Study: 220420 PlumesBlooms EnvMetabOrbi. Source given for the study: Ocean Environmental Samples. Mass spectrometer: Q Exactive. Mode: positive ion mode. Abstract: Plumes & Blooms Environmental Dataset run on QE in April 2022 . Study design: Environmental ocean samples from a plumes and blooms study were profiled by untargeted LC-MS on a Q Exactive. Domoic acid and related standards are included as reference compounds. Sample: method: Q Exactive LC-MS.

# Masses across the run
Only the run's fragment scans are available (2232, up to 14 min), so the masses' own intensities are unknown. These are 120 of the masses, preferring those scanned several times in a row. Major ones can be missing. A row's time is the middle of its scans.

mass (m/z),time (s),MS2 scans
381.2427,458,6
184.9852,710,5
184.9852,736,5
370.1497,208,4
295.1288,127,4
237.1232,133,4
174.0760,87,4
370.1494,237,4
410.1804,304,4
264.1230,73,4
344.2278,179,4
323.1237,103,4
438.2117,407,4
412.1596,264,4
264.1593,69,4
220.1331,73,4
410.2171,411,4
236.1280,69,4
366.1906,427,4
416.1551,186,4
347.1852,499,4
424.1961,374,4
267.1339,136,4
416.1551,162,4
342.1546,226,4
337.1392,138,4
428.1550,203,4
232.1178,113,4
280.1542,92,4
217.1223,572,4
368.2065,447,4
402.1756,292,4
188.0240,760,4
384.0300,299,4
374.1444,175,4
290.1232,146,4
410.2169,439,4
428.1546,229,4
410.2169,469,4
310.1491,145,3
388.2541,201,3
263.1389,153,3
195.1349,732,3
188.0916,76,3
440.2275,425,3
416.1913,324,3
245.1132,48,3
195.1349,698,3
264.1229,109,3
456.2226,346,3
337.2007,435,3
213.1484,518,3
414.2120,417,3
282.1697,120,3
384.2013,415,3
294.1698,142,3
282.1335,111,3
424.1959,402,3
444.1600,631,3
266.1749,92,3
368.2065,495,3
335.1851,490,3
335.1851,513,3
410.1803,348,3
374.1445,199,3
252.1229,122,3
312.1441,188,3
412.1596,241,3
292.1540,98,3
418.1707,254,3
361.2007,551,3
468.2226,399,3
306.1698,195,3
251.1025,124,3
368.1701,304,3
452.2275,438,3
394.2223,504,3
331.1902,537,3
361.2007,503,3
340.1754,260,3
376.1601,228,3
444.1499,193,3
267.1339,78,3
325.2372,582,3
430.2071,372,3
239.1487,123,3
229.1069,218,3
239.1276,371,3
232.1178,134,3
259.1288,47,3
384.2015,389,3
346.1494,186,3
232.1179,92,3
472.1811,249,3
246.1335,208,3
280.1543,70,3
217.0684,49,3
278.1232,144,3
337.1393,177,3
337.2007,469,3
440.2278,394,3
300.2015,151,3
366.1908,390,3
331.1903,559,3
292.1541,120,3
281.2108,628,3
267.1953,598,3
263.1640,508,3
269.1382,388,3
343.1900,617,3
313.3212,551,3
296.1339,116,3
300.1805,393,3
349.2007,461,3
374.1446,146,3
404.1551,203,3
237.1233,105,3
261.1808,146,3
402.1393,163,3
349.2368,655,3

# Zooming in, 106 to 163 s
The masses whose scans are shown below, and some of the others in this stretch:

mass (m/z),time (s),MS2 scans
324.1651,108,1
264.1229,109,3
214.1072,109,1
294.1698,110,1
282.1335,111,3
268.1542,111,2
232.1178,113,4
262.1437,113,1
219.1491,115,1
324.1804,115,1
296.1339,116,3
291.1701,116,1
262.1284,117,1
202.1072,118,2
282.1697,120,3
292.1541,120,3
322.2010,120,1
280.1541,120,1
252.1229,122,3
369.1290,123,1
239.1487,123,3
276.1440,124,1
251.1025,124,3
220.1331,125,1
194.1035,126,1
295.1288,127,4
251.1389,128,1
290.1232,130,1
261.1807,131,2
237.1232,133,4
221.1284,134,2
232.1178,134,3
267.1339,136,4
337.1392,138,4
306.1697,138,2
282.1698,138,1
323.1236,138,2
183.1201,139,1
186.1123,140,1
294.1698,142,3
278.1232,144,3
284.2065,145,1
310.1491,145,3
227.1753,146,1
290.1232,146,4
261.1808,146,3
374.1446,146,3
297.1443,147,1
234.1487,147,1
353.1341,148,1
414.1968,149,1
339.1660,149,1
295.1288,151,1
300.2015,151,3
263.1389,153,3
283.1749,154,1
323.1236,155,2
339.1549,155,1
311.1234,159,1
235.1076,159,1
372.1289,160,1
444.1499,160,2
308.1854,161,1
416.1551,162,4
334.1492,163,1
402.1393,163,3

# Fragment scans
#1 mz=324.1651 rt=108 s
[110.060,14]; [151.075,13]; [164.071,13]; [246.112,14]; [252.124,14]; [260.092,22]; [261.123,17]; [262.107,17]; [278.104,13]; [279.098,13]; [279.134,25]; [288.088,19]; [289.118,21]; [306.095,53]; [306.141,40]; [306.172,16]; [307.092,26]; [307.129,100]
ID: Low-mass fragments fit 110.060 C6H8NO+.

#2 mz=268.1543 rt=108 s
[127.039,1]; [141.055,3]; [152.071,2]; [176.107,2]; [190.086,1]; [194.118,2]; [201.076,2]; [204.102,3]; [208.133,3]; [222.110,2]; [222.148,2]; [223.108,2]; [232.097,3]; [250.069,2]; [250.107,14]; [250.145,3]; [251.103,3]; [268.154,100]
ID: Composition C14H22NO4+; not identified further.

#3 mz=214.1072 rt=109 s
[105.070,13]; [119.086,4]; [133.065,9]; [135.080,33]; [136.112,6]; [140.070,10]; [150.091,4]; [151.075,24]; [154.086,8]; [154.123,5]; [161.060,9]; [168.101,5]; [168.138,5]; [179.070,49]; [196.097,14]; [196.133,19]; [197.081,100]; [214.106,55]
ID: Composition C10H16NO4+; not identified further.
Assigned peaks: 105.070 C8H9+ | 119.086 C9H11+ loss of CH5NO4 | 133.065 C9H9O+ | 135.080 C9H11O+ loss of CH5NO3 | 150.091 C9H12NO+ loss of CH2O2 + H2O | 151.075 C9H11O2+ loss of CH5NO2 | 154.086 C8H12NO2+ loss of C2H4O2 | 161.060 C10H9O2+ loss of 2 H2O + NH3 | 168.101 C9H14NO2+ loss of CH2O2 | 179.070 C10H11O3+ loss of H2O + NH3 | 196.097 C10H14NO3+ loss of H2O | 197.081 C10H13O4+ loss of NH3 | 214.106 precursor

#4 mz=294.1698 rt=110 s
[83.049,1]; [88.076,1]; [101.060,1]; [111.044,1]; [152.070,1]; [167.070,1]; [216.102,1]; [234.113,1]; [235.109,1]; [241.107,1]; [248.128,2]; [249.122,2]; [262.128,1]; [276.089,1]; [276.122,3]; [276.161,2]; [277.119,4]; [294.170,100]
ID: Ion formula probably C16H24NO4+.
Assigned peaks: 83.049 C5H7O+ | 88.076 C4H10NO+ | 101.060 C5H9O2+ | 111.044 C6H7O2+ | 152.070 C8H10NO2+ | 167.070 C9H11O3+ | 216.102 C13H14NO2+ | 234.113 C13H16NO3+ loss of C3H8O | 248.128 C14H18NO3+ loss of C2H6O | 294.170 precursor

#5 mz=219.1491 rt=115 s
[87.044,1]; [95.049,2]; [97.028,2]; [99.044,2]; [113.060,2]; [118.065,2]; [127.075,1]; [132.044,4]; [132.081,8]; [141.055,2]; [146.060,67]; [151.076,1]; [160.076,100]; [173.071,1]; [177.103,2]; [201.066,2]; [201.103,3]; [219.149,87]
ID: C13H19N2O+; most likely C13H18N2O as [M+H]+. No structure assigned.
Assigned peaks: 132.081 C9H10N+ loss of C4H9NO | 146.060 C9H8NO+ loss of C4H11N | 160.076 C10H10NO+ loss of C3H9N | 219.149 precursor

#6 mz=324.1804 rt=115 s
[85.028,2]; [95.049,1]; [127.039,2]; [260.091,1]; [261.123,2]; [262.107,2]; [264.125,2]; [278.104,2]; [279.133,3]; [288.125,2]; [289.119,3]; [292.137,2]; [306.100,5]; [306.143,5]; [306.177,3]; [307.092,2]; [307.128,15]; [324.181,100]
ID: Ion formula probably C17H26NO5+. This ion alone may not settle the call.

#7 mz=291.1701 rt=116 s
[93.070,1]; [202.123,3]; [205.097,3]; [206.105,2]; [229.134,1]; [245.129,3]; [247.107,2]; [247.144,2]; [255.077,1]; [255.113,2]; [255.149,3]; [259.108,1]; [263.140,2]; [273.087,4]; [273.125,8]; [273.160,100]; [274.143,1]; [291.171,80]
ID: [M+H]+ of C16H22N2O3; a weak lead is Procaterol, CCC(NC(C)C)C(O)c1ccc(O)c2nc(O)ccc12 or something close to it.
Assigned peaks: 273.160 C16H21N2O2+ loss of H2O | 291.171 precursor
Chance of each structure for C16H22N2O3 [M+H]+: Procaterol, CCC(NC(C)C)C(O)c1ccc(O)c2nc(O)ccc12 (38%) | CC1CC23NC4CCN2C(=O)CCC32C(CC(=O)C42)C1O (in silico) (3%) | other (59%)

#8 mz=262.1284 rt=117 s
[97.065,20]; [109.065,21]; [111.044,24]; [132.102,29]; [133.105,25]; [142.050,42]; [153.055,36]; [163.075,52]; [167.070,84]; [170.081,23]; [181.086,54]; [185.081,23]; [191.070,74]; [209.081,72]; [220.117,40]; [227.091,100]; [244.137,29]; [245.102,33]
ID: Composition C11H20NO6+; not identified further.
Assigned peaks: 97.065 C6H9O+ | 109.065 C7H9O+ | 111.044 C6H7O2+ | 153.055 C8H9O3+ | 163.075 C10H11O2+ | 167.070 C9H11O3+ | 170.081 C8H12NO3+ loss of C3H8O3 | 181.086 C10H13O3+ | 185.081 C9H13O4+ loss of C2H7NO2 | 191.070 C11H11O3+ | 209.081 C11H13O4+ loss of 2 H2O + NH3 | 220.117 C9H18NO5+ loss of C2H2O | 227.091 C11H15O5+ loss of H2O + NH3 | 245.102 C11H17O6+ loss of NH3

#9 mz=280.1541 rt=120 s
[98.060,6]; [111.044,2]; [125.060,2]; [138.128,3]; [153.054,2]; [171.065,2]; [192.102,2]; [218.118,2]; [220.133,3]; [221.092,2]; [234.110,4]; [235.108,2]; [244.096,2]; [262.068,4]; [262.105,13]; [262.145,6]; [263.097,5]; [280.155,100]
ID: Ion formula probably C15H22NO4+.
Assigned peaks: 98.060 C5H8NO+ | 111.044 C6H7O2+ | 125.060 C7H9O2+ | 138.128 C9H16N+ | 153.054 C8H9O3+ | 171.065 C8H11O4+ | 192.102 C11H14NO2+ loss of C4H8O2 | 218.118 C13H16NO2+ loss of C2H6O2 | 220.133 C13H18NO2+ loss of C2H4O2 | 280.155 precursor

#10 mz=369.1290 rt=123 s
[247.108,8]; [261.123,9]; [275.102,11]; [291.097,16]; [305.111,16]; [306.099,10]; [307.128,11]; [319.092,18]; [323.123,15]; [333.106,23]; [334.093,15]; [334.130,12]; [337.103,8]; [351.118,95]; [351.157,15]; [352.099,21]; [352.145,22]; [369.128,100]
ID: Composition C16H21N2O8+; not identified further.
Assigned peaks: 247.108 C13H15N2O3+ | 261.123 C14H17N2O3+ | 275.102 C14H15N2O4+ loss of C2H6O4 | 291.097 C14H15N2O5+ loss of C2H6O3 | 305.111 C12H19NO8+• | 307.128 C15H19N2O5+ loss of CH2O3 | 319.092 C15H15N2O6+ | 323.123 C15H19N2O6+ loss of CH2O2 | 334.093 C16H16NO7+ loss of H2O + NH3 | 337.103 C15H17N2O7+ loss of CH4O | 351.118 C16H19N2O7+ loss of H2O | 369.128 precursor

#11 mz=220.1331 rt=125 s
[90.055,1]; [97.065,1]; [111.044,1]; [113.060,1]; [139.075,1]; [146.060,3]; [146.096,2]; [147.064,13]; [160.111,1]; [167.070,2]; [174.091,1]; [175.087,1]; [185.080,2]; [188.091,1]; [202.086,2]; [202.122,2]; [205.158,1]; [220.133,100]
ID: C13H18NO2+; most likely C13H17NO2 as [M+H]+. No structure assigned.

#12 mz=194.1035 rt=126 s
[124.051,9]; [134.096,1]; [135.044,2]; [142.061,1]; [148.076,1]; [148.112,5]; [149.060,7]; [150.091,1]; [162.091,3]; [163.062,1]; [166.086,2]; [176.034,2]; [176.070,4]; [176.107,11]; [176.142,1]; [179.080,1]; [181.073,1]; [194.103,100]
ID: Ion formula probably C8H12N5O+.

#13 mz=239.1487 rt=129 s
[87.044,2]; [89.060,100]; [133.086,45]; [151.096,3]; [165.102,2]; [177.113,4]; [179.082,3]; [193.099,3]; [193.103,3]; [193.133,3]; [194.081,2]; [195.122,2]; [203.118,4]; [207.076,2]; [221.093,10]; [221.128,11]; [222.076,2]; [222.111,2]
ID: Likely pentaethylene glycol, OCCOCCOCCOCCOCCO (C10H22O6, [M+H]+). Class: Organooxygen compounds.
Assigned peaks: 89.060 C4H9O2+ from *CCOCCO | 133.086 C6H13O3+ from *CCOCCOCCO
Chance of each structure for C10H22O6 [M+H]+: pentaethylene glycol, OCCOCCOCCOCCOCCO (78%) | other (22%)

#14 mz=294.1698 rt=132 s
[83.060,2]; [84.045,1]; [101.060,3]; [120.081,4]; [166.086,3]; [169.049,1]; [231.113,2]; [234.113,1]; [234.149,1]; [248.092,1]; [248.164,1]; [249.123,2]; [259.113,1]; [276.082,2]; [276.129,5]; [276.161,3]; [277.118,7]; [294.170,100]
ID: Ion formula probably C16H24NO4+.

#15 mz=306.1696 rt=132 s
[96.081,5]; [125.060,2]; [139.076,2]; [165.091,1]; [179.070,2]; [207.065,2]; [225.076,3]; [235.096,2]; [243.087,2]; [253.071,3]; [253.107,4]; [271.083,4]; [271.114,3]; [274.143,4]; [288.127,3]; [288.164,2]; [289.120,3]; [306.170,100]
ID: C17H24NO4+; most likely C17H23NO4 as [M+H]+. No structure assigned.
Assigned peaks: 96.081 C6H10N+ | 125.060 C7H9O2+ | 139.076 C8H11O2+ | 165.091 C10H13O2+ | 179.070 C10H11O3+ | 207.065 C11H11O4+ loss of C6H13N | 235.096 C13H15O4+ loss of C4H9N | 274.143 C16H20NO3+ loss of CH4O | 306.170 precursor
Chance of each structure for C17H23NO4 [M+H]+: COC1CC=C2CCN3CCCC4(O)COC(=O)C=C4C23C1 (18%) | other (82%)

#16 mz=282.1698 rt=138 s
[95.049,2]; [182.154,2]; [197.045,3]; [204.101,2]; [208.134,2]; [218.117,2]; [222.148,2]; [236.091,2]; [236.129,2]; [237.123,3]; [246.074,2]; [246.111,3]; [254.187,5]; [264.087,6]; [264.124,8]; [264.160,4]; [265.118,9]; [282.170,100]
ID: C15H24NO4+; most likely C15H23NO4 as [M+H]+. No structure assigned.

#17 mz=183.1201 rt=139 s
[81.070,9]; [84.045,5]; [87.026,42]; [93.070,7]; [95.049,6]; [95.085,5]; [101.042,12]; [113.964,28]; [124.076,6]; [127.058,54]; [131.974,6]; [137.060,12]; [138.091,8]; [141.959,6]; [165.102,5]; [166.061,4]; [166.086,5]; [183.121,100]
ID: Ion formula probably C11H19S+.
Assigned peaks: 81.070 C6H9+ | 87.026 C4H7S+ loss of C7H12 | 93.070 C7H9+ loss of C4H10S | 95.085 C7H11+ loss of C4H8S | 101.042 C5H9S+ loss of C6H10 | 127.058 C7H11S+ loss of C4H8 | 183.121 precursor

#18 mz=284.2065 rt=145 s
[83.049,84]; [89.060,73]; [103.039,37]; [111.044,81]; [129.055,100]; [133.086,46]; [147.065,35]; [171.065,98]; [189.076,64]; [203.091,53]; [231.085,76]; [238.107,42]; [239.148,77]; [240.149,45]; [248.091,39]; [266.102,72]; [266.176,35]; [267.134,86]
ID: Composition C12H30NO6+; not identified further. A better scan would help confirm this.

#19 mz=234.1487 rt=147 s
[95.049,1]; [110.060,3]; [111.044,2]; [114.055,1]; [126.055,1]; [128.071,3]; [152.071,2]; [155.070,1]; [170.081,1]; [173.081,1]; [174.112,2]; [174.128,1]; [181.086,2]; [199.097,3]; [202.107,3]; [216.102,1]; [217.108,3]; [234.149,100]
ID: Ion formula probably C14H20NO2+. This ion alone may not settle the call.
Assigned peaks: 95.049 C6H7O+ | 110.060 C6H8NO+ | 111.044 C6H7O2+ | 114.055 C5H8NO2+ | 126.055 C6H8NO2+ | 128.071 C6H10NO2+ | 152.071 C8H10NO2+ loss of C6H10 | 174.128 C12H16N+ loss of C2H4O2 | 234.149 precursor

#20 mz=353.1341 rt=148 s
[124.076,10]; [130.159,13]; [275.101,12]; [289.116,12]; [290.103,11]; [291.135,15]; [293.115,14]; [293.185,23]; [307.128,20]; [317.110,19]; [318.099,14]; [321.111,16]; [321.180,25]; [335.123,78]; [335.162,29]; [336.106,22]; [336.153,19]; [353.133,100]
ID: Ion formula probably C16H21N2O7+.

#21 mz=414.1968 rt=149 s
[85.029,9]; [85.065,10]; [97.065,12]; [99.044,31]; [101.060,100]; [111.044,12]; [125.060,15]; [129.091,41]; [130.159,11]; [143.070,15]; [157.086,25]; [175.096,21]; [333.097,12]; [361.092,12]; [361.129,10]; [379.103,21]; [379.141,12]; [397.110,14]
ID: Ion formula probably C16H32NO11+.
Assigned peaks: 85.029 C4H5O2+ | 85.065 C5H9O+ | 97.065 C6H9O+ | 99.044 C5H7O2+ | 101.060 C5H9O2+ | 111.044 C6H7O2+ | 125.060 C7H9O2+ | 129.091 C7H13O2+ | 143.070 C7H11O3+ | 157.086 C8H13O3+ | 175.096 C8H15O4+

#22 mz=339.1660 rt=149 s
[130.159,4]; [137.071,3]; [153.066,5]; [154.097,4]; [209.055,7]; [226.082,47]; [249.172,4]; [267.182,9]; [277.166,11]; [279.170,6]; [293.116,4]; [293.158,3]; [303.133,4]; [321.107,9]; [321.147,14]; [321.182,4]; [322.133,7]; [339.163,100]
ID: Candidate ion formulas, none certain: C15H23N4O5+, score 0.51. If right, neutral C15H22N4O5, [M+H]+. Under C15H23N4O5+: peaks explained: 277.166 C14H21N4O2+, 267.182 C13H23N4O2+, 249.172 C13H21N4O+, 226.082 C9H12N3O4+, 209.055 C9H9N2O4+, 154.097 C7H12N3O+, 153.066 C7H9N2O2+, 137.071 C7H9N2O+.

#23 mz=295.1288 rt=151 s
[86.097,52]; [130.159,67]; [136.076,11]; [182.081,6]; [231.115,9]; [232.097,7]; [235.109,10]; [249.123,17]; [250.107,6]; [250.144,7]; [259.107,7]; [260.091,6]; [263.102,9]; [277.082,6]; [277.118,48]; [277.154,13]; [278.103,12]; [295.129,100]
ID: C14H19N2O5+; most likely C14H18N2O5 as [M+H]+. No structure assigned.
Assigned peaks: 86.097 C5H12N+ | 136.076 C8H10NO+ | 182.081 C9H12NO3+ | 232.097 C13H14NO3+ loss of CH5NO2 | 249.123 C13H17N2O3+ loss of CH2O2 | 250.107 C13H16NO4+ loss of CH3NO | 259.107 C14H15N2O3+ loss of 2 H2O | 260.091 C14H14NO4+ loss of H2O + NH3 | 263.102 C13H15N2O4+ loss of CH4O | 277.118 C14H17N2O4+ loss of H2O | 278.103 C14H16NO5+ loss of NH3 | 295.129 precursor

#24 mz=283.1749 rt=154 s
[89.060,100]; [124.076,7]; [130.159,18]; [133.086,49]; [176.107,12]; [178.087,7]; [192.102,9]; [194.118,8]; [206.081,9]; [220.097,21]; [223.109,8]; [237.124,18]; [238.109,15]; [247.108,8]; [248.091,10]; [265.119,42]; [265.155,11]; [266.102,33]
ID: Low-mass fragments fit 133.086 C6H13O3+, 130.159 C8H20N+, 124.076 C7H10NO+, 89.060 C4H9O2+.

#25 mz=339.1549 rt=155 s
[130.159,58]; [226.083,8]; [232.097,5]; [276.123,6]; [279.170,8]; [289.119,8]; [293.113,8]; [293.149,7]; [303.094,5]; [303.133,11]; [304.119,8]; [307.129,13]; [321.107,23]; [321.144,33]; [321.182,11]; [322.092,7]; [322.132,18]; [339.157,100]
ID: Losses from the precursor: H2O to 321.144, CH4O to 307.129, H2O + NH3 to 304.119, C2H6O to 293.113. Low-mass fragments fit 130.159 C8H20N+.

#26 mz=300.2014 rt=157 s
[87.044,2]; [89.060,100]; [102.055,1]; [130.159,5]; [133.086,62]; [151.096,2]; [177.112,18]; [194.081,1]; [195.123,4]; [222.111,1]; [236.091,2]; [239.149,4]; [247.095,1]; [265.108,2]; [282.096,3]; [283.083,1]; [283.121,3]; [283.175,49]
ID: C12H26O7, seen as [M+NH4]+; assigned to Hexaethylene glycol, OCCOCCOCCOCCOCCOCCO.
Assigned peaks: 89.060 C4H9O2+ from *CCOCCO | 133.086 C6H13O3+ from *CCOCCOCCO | 283.175 C12H27O7+ loss of NH3
Chance of each structure for C12H26O7 [M+NH4]+: Hexaethylene glycol, OCCOCCOCCOCCOCCOCCO (95%) | other (5%)

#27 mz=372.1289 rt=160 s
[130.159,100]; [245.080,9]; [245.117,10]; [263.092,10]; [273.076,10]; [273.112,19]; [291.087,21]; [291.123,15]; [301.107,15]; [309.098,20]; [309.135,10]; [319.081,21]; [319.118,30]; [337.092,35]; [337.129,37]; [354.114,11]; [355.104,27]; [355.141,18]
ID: Composition C16H22NO9+; not identified further.

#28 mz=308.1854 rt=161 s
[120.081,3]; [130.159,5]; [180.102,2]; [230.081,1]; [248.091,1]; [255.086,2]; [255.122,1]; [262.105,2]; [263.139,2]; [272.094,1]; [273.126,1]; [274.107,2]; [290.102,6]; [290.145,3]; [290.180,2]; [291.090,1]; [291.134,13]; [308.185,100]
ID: Ion formula probably C17H26NO4+. The call may need more than this one scan.

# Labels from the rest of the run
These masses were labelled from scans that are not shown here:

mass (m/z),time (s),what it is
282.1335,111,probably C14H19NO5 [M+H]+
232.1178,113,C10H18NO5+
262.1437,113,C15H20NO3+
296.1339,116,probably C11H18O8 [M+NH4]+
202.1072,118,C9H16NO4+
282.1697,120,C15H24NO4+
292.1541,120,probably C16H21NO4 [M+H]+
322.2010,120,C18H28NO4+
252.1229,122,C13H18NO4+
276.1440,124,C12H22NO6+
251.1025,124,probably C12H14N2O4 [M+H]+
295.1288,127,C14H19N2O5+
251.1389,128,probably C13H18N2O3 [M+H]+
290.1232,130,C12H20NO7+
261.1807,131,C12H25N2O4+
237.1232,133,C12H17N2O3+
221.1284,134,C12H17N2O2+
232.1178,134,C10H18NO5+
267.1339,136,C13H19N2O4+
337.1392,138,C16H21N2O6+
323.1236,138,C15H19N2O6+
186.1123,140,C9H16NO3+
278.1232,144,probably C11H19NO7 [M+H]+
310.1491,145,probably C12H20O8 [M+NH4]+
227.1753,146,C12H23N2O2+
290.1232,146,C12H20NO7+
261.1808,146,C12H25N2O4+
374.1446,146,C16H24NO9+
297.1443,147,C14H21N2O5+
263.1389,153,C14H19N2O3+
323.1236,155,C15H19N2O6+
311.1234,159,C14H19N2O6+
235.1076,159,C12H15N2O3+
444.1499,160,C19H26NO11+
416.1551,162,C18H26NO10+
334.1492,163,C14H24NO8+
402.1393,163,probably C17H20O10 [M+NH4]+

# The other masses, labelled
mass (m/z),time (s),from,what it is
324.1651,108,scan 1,unknown
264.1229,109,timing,probably [M+H-H2O]+ of the molecule that gives 282.1335 (C14H19NO5)
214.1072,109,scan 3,C10H16NO4+
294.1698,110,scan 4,tentatively C16H24NO4+
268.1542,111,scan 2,probably C14H22NO4+
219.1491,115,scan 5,probably C13H18N2O [M+H]+
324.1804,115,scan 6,tentatively C17H26NO5+
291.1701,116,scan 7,"tentatively Procaterol or an isomer, C16H22N2O3 [M+H]+"
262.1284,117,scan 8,C11H20NO6+
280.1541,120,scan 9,tentatively C15H22NO4+
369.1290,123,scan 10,C16H21N2O8+
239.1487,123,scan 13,"likely pentaethylene glycol, C10H22O6 [M+H]+, usually a lab contaminant"
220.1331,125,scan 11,probably C13H17NO2 [M+H]+
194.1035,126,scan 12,tentatively C8H12N5O+
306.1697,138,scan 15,probably C17H23NO4 [M+H]+
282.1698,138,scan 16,probably C15H23NO4 [M+H]+
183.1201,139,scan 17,tentatively C11H19S+
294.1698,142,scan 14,tentatively C16H24NO4+
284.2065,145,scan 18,probably C12H30NO6+
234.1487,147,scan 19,tentatively C14H20NO2+
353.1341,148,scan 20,tentatively C16H21N2O7+
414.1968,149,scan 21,tentatively C16H32NO11+
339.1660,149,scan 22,unknown
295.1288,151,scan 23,probably C14H18N2O5 [M+H]+
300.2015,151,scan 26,"Hexaethylene glycol, C12H26O7 [M+NH4]+, usually a lab contaminant"
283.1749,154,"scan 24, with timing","probably [M+H]+ of the molecule that gives 300.2015 (Hexaethylene glycol), usually a lab contaminant"
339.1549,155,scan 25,unknown
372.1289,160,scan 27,probably C16H22NO9+
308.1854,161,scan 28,tentatively C17H26NO4+

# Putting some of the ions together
- At 111 s, 2 masses probably come from one molecule, C14H19NO5: 282.1335 [M+H]+ and 264.1229 [M+H-H2O]+.
- At 151 s, 2 masses probably come from one molecule, Hexaethylene glycol (C12H26O7), usually a lab contaminant: 300.2015 [M+NH4]+ and 283.1749 [M+H]+.